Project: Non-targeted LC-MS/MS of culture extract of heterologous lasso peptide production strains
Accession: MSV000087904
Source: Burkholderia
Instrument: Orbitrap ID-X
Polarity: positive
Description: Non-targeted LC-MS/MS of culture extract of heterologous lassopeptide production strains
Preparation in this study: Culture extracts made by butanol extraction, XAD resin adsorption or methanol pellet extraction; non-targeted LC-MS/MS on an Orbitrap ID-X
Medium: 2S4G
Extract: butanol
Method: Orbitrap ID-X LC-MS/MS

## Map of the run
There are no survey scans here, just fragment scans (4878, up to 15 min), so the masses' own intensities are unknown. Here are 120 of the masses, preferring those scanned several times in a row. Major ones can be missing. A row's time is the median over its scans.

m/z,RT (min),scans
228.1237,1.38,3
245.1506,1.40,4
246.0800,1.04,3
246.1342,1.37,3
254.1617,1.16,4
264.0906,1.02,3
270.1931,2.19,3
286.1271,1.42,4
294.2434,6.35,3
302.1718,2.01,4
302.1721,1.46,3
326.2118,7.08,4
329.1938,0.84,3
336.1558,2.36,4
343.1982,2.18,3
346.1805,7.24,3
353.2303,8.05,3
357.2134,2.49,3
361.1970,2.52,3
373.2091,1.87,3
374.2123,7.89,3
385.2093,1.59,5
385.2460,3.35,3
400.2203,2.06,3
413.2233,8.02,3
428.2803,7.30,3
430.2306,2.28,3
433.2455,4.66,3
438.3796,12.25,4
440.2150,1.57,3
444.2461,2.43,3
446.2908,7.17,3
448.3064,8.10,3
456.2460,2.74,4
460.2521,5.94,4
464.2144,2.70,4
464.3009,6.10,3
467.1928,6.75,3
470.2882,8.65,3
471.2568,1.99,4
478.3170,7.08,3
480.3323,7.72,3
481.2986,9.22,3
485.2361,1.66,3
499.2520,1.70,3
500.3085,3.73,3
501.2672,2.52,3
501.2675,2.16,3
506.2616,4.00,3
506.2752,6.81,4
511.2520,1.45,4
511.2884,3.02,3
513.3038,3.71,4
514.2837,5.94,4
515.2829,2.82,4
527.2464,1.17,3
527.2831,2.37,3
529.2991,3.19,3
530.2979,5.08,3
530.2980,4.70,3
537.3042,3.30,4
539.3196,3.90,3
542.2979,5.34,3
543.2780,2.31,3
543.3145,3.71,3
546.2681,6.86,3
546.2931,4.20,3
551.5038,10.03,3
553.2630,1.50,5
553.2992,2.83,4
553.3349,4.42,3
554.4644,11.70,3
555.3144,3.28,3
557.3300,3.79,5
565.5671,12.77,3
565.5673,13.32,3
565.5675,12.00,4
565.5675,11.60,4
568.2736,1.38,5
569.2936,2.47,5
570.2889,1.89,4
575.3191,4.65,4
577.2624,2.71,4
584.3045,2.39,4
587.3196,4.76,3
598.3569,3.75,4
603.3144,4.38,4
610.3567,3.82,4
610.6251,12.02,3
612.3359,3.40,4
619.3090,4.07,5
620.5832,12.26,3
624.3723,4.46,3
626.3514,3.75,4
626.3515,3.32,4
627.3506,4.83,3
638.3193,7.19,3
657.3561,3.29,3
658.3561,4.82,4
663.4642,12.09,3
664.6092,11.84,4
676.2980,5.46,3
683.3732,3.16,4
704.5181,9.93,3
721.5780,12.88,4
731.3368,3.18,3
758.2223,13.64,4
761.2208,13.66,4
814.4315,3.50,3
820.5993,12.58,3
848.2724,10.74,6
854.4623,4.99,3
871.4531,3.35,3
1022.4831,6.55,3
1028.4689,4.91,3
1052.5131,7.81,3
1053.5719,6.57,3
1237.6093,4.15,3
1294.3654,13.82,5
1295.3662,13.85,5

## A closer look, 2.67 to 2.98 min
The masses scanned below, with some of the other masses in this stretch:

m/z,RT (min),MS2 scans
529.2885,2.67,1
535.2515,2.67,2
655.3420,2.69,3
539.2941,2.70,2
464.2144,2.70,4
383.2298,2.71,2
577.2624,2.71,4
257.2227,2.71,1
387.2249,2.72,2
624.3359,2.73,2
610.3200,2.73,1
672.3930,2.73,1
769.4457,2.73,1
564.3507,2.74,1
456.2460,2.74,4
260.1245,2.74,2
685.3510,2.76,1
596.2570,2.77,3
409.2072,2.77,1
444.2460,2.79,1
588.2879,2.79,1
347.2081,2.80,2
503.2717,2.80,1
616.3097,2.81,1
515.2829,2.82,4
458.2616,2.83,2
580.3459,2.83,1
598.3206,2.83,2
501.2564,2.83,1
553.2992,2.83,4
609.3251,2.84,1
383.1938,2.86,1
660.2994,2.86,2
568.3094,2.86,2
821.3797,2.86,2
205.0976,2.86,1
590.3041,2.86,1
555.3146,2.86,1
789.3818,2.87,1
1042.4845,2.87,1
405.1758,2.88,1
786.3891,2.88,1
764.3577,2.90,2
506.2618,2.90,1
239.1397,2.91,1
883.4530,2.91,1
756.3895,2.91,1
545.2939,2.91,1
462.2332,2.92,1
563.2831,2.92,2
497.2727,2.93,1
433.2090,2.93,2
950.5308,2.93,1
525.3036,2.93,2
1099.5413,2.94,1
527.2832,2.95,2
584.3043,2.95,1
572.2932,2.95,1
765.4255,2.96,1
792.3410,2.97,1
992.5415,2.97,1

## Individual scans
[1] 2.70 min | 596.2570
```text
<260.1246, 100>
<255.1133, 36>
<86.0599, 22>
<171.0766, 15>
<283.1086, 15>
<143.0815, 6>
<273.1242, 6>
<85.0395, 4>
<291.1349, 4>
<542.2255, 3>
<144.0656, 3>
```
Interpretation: Low-mass fragments fit 171.0766 C7H11N2O3+, 143.0815 C6H11N2O2+, 86.0599 C4H8NO+. No confident formula. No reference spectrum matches.

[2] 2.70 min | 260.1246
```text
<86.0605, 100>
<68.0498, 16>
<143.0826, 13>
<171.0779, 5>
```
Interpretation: Likely formula C10H17N3O5 ([M+H]+, ion C10H18N3O5+). Estimated probability 1.00. Class: Carboxylic acids and derivatives.
Ranked candidates for C10H17N3O5 [M+H]+: CC(NC(=O)CNC(=O)C1CC(O)CN1)C(=O)O (in silico): 22%; something else: 78%
Assigned peaks: m/z 68.0498 C4H6N+; m/z 86.0605 C4H8NO+

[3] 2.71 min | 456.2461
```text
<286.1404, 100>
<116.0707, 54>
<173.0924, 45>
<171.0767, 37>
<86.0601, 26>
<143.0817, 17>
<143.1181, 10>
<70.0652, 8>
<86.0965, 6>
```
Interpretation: Likely formula C20H33N5O7 ([M+H]+, ion C20H34N5O7+). Estimated probability 0.98. Class: Carboxylic acids and derivatives.
Assigned peaks: m/z 70.0652 C4H8N+; m/z 86.0601 C4H8NO+; m/z 86.0965 C5H12N+; m/z 116.0707 C5H10NO2+; m/z 143.0817 C6H11N2O2+; m/z 143.1181 C7H15N2O+; m/z 171.0767 C7H11N2O3+; m/z 173.0924 C7H13N2O3+; m/z 286.1404 C12H20N3O5+

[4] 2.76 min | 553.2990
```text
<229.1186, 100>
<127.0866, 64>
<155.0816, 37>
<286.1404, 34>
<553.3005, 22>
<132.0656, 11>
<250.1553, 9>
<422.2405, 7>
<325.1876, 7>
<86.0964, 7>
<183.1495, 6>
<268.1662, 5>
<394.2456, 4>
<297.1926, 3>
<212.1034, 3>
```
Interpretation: Likely formula C25H40N6O8 ([M+H]+, ion C25H41N6O8+). Estimated probability 0.92. Class: Polypeptides.
Assigned peaks: m/z 86.0964 C5H12N+; m/z 127.0866 C6H11N2O+; m/z 132.0656 C5H10NO3+; m/z 155.0816 C7H11N2O2+; m/z 183.1495 C10H19N2O+; m/z 229.1186 C10H17N2O4+; m/z 250.1553 C13H20N3O2+; m/z 268.1662 C13H22N3O3+; m/z 286.1404 C12H20N3O5+; m/z 325.1876 C15H25N4O4+; m/z 394.2456 C19H32N5O4+; m/z 422.2405 C20H32N5O5+; m/z 553.3005 C25H41N6O8+ (precursor)

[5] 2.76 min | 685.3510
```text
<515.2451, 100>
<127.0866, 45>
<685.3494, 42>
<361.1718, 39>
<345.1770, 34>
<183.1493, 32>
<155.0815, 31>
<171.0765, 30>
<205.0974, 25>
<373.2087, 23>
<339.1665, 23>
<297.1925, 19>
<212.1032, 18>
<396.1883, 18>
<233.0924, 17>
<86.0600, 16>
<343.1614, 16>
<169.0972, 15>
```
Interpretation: Low-mass fragments fit 171.0765 C7H11N2O3+, 169.0972 C8H13N2O2+, 155.0815 C7H11N2O2+, 127.0866 C6H11N2O+, 86.0600 C4H8NO+. Candidate ion formulas, none certain: C28H53N4O15+, score 0.10. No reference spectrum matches.

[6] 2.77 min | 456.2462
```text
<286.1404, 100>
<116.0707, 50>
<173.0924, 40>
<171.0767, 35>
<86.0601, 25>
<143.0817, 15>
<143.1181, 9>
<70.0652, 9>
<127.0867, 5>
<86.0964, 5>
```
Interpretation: Likely formula C20H33N5O7 ([M+H]+, ion C20H34N5O7+). Estimated probability 0.98. Class: Carboxylic acids and derivatives.
Assigned peaks: m/z 70.0652 C4H8N+; m/z 86.0601 C4H8NO+; m/z 86.0964 C5H12N+; m/z 116.0707 C5H10NO2+; m/z 127.0867 C6H11N2O+; m/z 143.0817 C6H11N2O2+; m/z 143.1181 C7H15N2O+; m/z 171.0767 C7H11N2O3+; m/z 173.0924 C7H13N2O3+; m/z 286.1404 C12H20N3O5+

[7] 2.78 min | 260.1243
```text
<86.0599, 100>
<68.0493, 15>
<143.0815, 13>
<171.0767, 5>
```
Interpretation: Composition C10H18N3O5+; not identified further. Estimated probability 1.00. Class: Carboxylic acids and derivatives.
Assigned peaks: m/z 68.0493 C4H6N+; m/z 86.0599 C4H8NO+; m/z 143.0815 C6H11N2O2+; m/z 171.0767 C7H11N2O3+

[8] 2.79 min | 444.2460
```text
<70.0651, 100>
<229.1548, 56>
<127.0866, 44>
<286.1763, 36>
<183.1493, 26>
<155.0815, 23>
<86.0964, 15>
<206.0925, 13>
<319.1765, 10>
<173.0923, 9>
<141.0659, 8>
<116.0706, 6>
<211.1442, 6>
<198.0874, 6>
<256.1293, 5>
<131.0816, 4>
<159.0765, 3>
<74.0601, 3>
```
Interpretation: Likely formula C19H33N5O7 ([M+H]+, ion C19H34N5O7+). Estimated probability 0.99. Class: Polypeptides.
Assigned peaks: m/z 70.0651 C4H8N+; m/z 86.0964 C5H12N+; m/z 116.0706 C5H10NO2+; m/z 127.0866 C6H11N2O+; m/z 141.0659 C6H9N2O2+; m/z 155.0815 C7H11N2O2+; m/z 173.0923 C7H13N2O3+; m/z 183.1493 C10H19N2O+; m/z 198.0874 C8H12N3O3+; m/z 206.0925 C10H12N3O2+; m/z 211.1442 C11H19N2O2+; m/z 229.1548 C11H21N2O3+; m/z 256.1293 C11H18N3O4+; m/z 286.1763 C13H24N3O4+

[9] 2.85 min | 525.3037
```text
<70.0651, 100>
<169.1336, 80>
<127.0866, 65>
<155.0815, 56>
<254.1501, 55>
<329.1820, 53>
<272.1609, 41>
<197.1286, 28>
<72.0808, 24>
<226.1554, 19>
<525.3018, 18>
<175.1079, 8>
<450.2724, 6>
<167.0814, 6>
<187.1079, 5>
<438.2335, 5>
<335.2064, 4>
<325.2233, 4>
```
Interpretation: Likely formula C24H40N6O7 ([M+H]+, ion C24H41N6O7+). Estimated probability 0.94. Class: Polypeptides.
Ranked candidates for C24H40N6O7 [M+H]+: CC(C)C(NC(=O)C1CCCN1C(=O)CNC(=O)C(NC(=O)C1CCCN1C(=O)CN)C(C)C)C(=O)O (in silico): 18%; something else: 82%
Assigned peaks: m/z 70.0651 C4H8N+; m/z 72.0808 C4H10N+; m/z 127.0866 C6H11N2O+; m/z 155.0815 C7H11N2O2+; m/z 167.0814 C8H11N2O2+; m/z 169.1336 C9H17N2O+; m/z 175.1079 C7H15N2O3+; m/z 187.1079 C8H15N2O3+; m/z 197.1286 C10H17N2O2+; m/z 226.1554 C11H20N3O2+; m/z 254.1501 C12H20N3O3+; m/z 272.1609 C12H22N3O4+; m/z 329.1820 C14H25N4O5+; m/z 335.2064 C16H31O7+; m/z 438.2335 C20H32N5O6+; m/z 450.2724 C22H36N5O5+; m/z 525.3018 C24H41N6O7+ (precursor)

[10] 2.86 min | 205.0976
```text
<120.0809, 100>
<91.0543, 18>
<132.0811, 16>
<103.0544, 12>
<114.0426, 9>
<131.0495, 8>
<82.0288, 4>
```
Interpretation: Composition C11H13N2O2+; not identified further. Estimated probability 1.00. Class: Carboxylic acids and derivatives. Possibly formed in the source.
Assigned peaks: m/z 91.0543 C7H7+; m/z 103.0544 C8H7+; m/z 120.0809 C8H10N+; m/z 131.0495 C9H7O+; m/z 132.0811 C9H10N+

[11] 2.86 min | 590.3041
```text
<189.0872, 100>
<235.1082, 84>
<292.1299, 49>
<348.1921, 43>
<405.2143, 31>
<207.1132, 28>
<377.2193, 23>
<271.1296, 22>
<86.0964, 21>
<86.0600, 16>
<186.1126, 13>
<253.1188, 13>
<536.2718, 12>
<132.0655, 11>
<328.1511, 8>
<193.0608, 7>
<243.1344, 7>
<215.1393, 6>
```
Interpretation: Losses from the precursor: 3 H2O to 536.2718. Low-mass fragments fit 132.0655 C5H10NO3+, 86.0964 C5H12N+, 86.0600 C4H8NO+. No confident formula. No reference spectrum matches.

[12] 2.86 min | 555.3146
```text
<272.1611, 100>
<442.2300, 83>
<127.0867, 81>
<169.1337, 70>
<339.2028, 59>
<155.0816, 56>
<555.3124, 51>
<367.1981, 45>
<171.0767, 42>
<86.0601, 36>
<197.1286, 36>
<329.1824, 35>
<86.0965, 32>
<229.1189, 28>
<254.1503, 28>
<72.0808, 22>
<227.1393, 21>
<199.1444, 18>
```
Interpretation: Likely formula C25H42N6O8 ([M+H]+, ion C25H43N6O8+). Estimated probability 0.96. Class: Polypeptides.
Assigned peaks: m/z 72.0808 C4H10N+; m/z 86.0601 C4H8NO+; m/z 86.0965 C5H12N+; m/z 127.0867 C6H11N2O+; m/z 155.0816 C7H11N2O2+; m/z 169.1337 C9H17N2O+; m/z 171.0767 C7H11N2O3+; m/z 197.1286 C10H17N2O2+; m/z 199.1444 C10H19N2O2+; m/z 227.1393 C11H19N2O3+; m/z 254.1503 C12H20N3O3+; m/z 272.1611 C12H22N3O4+; m/z 329.1824 C14H25N4O5+; m/z 367.1981 C17H27N4O5+; m/z 442.2300 C19H32N5O7+; m/z 555.3124 C25H43N6O8+ (precursor)

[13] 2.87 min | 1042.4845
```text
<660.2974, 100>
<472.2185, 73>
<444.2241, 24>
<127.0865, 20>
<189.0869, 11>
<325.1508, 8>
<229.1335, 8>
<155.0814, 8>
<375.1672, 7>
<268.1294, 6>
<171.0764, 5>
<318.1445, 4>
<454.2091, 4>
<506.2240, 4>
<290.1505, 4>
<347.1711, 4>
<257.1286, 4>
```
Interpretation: Low-mass fragments fit 155.0814 C7H11N2O2+, 127.0865 C6H11N2O+. No confident formula. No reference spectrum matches.

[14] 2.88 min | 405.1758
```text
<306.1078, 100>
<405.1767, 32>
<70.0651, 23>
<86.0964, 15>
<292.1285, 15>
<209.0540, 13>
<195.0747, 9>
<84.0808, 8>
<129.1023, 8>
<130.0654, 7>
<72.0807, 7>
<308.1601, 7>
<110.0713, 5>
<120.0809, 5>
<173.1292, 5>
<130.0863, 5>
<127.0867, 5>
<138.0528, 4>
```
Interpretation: Likely formula C17H26N4O6 ([M+Na]+, ion C17H26N4NaO6+). Estimated probability 0.89. Class: Polypeptides. This ion alone may not settle the call.
Assigned peaks: m/z 70.0651 C4H8N+; m/z 72.0807 C4H10N+; m/z 84.0808 C5H10N+; m/z 86.0964 C5H12N+; m/z 110.0713 C5H8N3+; m/z 120.0809 C8H10N+; m/z 127.0867 C6H11N2O+; m/z 129.1023 C6H13N2O+; m/z 130.0654 C9H8N+; m/z 130.0863 C6H12NO2+; m/z 195.0747 C7H12N2NaO3+; m/z 209.0540 C7H10N2NaO4+; m/z 292.1285 C14H18N3O4+; m/z 308.1601 C15H22N3O4+; m/z 405.1767 C17H26N4NaO6+ (precursor)

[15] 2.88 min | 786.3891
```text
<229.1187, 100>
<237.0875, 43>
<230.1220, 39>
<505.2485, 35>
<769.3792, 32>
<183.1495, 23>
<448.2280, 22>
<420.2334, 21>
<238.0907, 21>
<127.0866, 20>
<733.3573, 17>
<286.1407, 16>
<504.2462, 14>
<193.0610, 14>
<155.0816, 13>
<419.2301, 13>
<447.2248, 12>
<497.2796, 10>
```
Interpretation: Low-mass fragments fit 155.0816 C7H11N2O2+, 127.0866 C6H11N2O+. No confident formula. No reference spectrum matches.

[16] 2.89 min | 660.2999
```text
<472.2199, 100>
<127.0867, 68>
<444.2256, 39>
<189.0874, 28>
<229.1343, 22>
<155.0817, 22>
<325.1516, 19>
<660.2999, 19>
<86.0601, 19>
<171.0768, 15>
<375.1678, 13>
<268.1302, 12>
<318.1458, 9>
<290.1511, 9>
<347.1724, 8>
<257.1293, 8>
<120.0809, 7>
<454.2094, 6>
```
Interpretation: Likely formula C30H41N7O10 ([M+H]+, ion C30H42N7O10+). Estimated probability 0.99.
Assigned peaks: m/z 86.0601 C4H8NO+; m/z 120.0809 C8H10N+; m/z 127.0867 C6H11N2O+; m/z 155.0817 C7H11N2O2+; m/z 171.0768 C7H11N2O3+; m/z 189.0874 C7H13N2O4+; m/z 229.1343 C14H17N2O+; m/z 257.1293 C15H17N2O2+; m/z 290.1511 C15H20N3O3+; m/z 325.1516 C14H21N4O5+; m/z 347.1724 C17H23N4O4+; m/z 660.2999 C30H42N7O10+ (precursor)

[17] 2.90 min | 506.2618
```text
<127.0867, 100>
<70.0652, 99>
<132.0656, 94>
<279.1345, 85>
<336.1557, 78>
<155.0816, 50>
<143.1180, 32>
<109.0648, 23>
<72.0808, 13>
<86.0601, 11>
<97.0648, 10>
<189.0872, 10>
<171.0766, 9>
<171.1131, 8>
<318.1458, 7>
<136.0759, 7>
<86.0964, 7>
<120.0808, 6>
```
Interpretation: Likely formula C24H35N5O7 ([M+H]+, ion C24H36N5O7+). Estimated probability 1.00. Class: Polypeptides.
Assigned peaks: m/z 70.0652 C4H8N+; m/z 72.0808 C4H10N+; m/z 86.0601 C4H8NO+; m/z 86.0964 C5H12N+; m/z 97.0648 C6H9O+; m/z 109.0648 C7H9O+; m/z 120.0808 C8H10N+; m/z 127.0867 C6H11N2O+; m/z 132.0656 C5H10NO3+; m/z 136.0759 C8H10NO+; m/z 143.1180 C7H15N2O+; m/z 155.0816 C7H11N2O2+; m/z 171.0766 C7H11N2O3+; m/z 171.1131 C8H15N2O2+; m/z 189.0872 C7H13N2O4+; m/z 279.1345 C14H19N2O4+; m/z 318.1458 C16H20N3O4+; m/z 336.1557 C16H22N3O5+

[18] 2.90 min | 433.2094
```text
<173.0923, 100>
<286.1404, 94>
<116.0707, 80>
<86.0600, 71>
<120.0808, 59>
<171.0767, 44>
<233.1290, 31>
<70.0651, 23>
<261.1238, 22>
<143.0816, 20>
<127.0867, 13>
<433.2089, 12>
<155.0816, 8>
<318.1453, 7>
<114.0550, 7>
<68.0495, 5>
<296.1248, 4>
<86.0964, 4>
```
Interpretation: Likely formula C21H28N4O6 ([M+H]+, ion C21H29N4O6+). Estimated probability 1.00. Class: Carboxylic acids and derivatives.
Ranked candidates for C21H28N4O6 [M+H]+: NC(Cc1ccccc1)C(=O)N1CC(O)CC1C(=O)NCC(=O)N1CCCC1C(=O)O (in silico): 22%; something else: 78%
Assigned peaks: m/z 68.0495 C4H6N+; m/z 70.0651 C4H8N+; m/z 86.0600 C4H8NO+; m/z 86.0964 C5H12N+; m/z 114.0550 C5H8NO2+; m/z 116.0707 C5H10NO2+; m/z 120.0808 C8H10N+; m/z 127.0867 C6H11N2O+; m/z 143.0816 C6H11N2O2+; m/z 155.0816 C7H11N2O2+; m/z 171.0767 C7H11N2O3+; m/z 173.0923 C7H13N2O3+; m/z 233.1290 C13H17N2O2+; m/z 261.1238 C14H17N2O3+; m/z 286.1404 C12H20N3O5+; m/z 296.1248 C13H18N3O5+; m/z 318.1453 C16H20N3O4+; m/z 433.2089 C21H29N4O6+ (precursor)

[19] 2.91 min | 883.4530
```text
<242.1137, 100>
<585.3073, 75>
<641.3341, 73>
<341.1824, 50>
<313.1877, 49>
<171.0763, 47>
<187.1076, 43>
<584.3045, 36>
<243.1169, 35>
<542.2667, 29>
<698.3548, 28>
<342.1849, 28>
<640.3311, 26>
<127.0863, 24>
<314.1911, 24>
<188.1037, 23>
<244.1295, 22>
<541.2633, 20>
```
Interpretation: Low-mass fragments fit 171.0763 C7H11N2O3+. No confident formula. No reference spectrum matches.

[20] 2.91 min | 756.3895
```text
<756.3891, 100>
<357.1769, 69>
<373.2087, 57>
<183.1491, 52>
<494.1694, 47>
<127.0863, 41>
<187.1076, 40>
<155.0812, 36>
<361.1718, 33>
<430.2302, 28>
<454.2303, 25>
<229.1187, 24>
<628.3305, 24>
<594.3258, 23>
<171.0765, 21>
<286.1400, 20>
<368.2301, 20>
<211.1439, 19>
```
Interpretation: Low-mass fragments fit 171.0765 C7H11N2O3+. No confident formula. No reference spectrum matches.

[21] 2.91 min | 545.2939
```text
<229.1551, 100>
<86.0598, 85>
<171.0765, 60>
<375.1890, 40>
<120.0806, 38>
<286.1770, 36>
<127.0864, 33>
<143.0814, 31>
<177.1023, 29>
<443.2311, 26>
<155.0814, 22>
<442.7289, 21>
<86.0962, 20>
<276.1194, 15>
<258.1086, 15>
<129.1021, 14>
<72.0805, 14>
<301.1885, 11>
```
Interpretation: Ion formula probably C23H41N6O9+. This ion alone may not settle the call. Estimated probability 0.56.
Assigned peaks: m/z 72.0805 C4H10N+; m/z 86.0598 C4H8NO+; m/z 86.0962 C5H12N+; m/z 120.0806 C8H10N+; m/z 127.0864 C6H11N2O+; m/z 129.1021 C6H13N2O+; m/z 143.0814 C6H11N2O2+; m/z 155.0814 C7H11N2O2+; m/z 171.0765 C7H11N2O3+; m/z 177.1023 C10H13N2O+; m/z 229.1551 C11H21N2O3+; m/z 258.1086 C10H16N3O5+; m/z 276.1194 C10H18N3O6+; m/z 286.1770 C13H24N3O4+

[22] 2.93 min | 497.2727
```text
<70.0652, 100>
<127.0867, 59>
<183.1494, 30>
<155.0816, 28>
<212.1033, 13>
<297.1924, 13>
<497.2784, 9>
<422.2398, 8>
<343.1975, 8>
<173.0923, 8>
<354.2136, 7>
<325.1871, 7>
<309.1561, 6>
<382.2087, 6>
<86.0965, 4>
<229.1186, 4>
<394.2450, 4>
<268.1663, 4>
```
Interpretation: Likely formula C22H36N6O7 ([M+H]+, ion C22H37N6O7+). Estimated probability 0.99. Class: Polypeptides.
Assigned peaks: m/z 70.0652 C4H8N+; m/z 86.0965 C5H12N+; m/z 127.0867 C6H11N2O+; m/z 155.0816 C7H11N2O2+; m/z 173.0923 C7H13N2O3+; m/z 183.1494 C10H19N2O+; m/z 212.1033 C9H14N3O3+; m/z 229.1186 C10H17N2O4+; m/z 297.1924 C14H25N4O3+; m/z 309.1561 C14H21N4O4+; m/z 325.1871 C15H25N4O4+; m/z 343.1975 C15H27N4O5+; m/z 354.2136 C16H28N5O4+; m/z 382.2087 C17H28N5O5+; m/z 422.2398 C20H32N5O5+

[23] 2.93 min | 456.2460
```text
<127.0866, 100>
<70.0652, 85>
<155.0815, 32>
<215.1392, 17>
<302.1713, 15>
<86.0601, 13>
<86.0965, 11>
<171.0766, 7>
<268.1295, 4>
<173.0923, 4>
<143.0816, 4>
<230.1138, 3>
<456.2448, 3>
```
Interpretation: Likely formula C20H33N5O7 ([M+H]+, ion C20H34N5O7+). Estimated probability 0.96. Class: Polypeptides.
Ranked candidates for C20H33N5O7 [M+H]+: CC(C)CC(NC(=O)CNC(=O)C1CC(O)CN1C(=O)C1CCCN1C(=O)CN)C(=O)O (in silico): 9%; CCC(C)C(NC(=O)CNC(=O)C1CC(O)CN1C(=O)C1CCCN1C(=O)CN)C(=O)O (in silico): 4%; something else: 87%
Assigned peaks: m/z 70.0652 C4H8N+; m/z 86.0601 C4H8NO+; m/z 86.0965 C5H12N+; m/z 127.0866 C6H11N2O+; m/z 155.0815 C7H11N2O2+; m/z 171.0766 C7H11N2O3+; m/z 215.1392 C10H19N2O3+; m/z 268.1295 C12H18N3O4+; m/z 302.1713 C13H24N3O5+; m/z 456.2448 C20H34N5O7+ (precursor)

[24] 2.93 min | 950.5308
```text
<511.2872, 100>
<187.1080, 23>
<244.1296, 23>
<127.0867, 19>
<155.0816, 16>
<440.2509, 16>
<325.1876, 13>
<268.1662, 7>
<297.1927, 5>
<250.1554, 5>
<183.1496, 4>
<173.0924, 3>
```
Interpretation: Low-mass fragments fit 155.0816 C7H11N2O2+, 127.0867 C6H11N2O+. No confident formula. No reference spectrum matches.

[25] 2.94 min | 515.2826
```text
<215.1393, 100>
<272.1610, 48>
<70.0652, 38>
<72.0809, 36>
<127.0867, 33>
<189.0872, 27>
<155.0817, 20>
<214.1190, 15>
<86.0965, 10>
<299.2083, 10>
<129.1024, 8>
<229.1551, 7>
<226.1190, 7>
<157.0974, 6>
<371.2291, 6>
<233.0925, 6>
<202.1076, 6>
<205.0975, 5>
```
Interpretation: Likely formula C22H38N6O8 ([M+H]+, ion C22H39N6O8+). A better scan would help confirm this. Estimated probability 0.72.
Assigned peaks: m/z 70.0652 C4H8N+; m/z 72.0809 C4H10N+; m/z 86.0965 C5H12N+; m/z 127.0867 C6H11N2O+; m/z 129.1024 C6H13N2O+; m/z 155.0817 C7H11N2O2+; m/z 157.0974 C7H13N2O2+; m/z 189.0872 C7H13N2O4+; m/z 202.1076 C9H16NO4+; m/z 205.0975 C11H13N2O2+; m/z 214.1190 C9H16N3O3+; m/z 215.1393 C10H19N2O3+; m/z 226.1190 C10H16N3O3+; m/z 229.1551 C11H21N2O3+; m/z 233.0925 C12H13N2O3+; m/z 272.1610 C12H22N3O4+; m/z 299.2083 C14H27N4O3+; m/z 371.2291 C17H31N4O5+

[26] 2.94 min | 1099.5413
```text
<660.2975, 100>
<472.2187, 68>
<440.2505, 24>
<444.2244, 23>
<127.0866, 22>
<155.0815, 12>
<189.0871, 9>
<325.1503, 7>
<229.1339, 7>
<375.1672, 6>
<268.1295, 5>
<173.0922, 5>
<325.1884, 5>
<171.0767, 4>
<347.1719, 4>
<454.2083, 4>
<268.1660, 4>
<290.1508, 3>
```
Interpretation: Low-mass fragments fit 155.0815 C7H11N2O2+, 127.0866 C6H11N2O+. No confident formula. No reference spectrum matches.

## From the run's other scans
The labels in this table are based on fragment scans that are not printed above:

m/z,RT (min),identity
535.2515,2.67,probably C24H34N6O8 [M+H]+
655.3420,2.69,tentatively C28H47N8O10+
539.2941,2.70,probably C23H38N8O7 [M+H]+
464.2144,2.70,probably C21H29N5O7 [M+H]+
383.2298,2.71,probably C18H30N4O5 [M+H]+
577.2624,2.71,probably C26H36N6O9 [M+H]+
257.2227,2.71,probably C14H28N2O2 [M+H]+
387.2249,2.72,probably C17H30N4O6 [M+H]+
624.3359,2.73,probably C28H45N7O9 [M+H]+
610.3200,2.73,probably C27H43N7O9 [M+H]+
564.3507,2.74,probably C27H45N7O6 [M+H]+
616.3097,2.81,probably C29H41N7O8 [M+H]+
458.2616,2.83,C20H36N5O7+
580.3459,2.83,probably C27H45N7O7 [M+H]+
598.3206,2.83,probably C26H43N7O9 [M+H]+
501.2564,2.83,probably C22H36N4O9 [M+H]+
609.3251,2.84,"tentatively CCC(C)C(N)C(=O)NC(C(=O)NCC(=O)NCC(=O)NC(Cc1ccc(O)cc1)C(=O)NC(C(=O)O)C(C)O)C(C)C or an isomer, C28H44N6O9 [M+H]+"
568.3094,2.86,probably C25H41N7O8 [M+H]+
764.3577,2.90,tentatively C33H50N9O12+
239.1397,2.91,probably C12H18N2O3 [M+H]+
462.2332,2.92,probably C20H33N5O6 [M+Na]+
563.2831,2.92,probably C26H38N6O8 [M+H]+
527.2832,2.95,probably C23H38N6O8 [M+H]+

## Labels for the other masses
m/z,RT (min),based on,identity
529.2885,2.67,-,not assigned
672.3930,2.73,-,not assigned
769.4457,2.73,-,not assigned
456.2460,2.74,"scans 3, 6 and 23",probably C20H33N5O7 [M+H]+
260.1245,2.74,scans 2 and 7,probably C10H17N3O5 [M+H]+
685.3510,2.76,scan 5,not assigned
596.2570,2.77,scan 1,not assigned
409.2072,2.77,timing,probably [M+Na]+ of the molecule that gives 387.2249 (C17H30N4O6)
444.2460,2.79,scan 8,probably C19H33N5O7 [M+H]+
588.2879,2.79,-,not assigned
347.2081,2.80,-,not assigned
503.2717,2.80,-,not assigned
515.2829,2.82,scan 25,probably C22H38N6O8 [M+H]+
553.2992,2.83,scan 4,probably C25H40N6O8 [M+H]+
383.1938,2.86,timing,probably [M+H]+ of the molecule that gives 405.1758 (C17H26N4O6)
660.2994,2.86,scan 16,probably C30H41N7O10 [M+H]+
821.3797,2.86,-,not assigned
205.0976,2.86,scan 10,C11H13N2O2+
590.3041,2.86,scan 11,not assigned
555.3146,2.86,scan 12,probably C25H42N6O8 [M+H]+
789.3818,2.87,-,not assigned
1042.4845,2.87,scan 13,not assigned
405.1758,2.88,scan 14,probably C17H26N4O6 [M+Na]+
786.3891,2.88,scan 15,not assigned
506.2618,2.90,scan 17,probably C24H35N5O7 [M+H]+
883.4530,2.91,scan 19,not assigned
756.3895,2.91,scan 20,not assigned
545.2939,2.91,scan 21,tentatively C23H41N6O9+
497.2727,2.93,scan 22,probably C22H36N6O7 [M+H]+
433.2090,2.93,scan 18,probably C21H28N4O6 [M+H]+
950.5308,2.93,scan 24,not assigned
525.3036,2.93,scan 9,probably C24H40N6O7 [M+H]+
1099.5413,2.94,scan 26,not assigned
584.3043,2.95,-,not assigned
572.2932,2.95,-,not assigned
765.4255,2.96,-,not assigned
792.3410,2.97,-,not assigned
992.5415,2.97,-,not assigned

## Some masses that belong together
- At 2.72 min, 2 masses probably come from one molecule, C17H30N4O6: 387.2249 [M+H]+ and 409.2072 [M+Na]+.
- At 2.88 min, 2 masses probably come from one molecule, C17H26N4O6: 405.1758 [M+Na]+ and 383.1938 [M+H]+.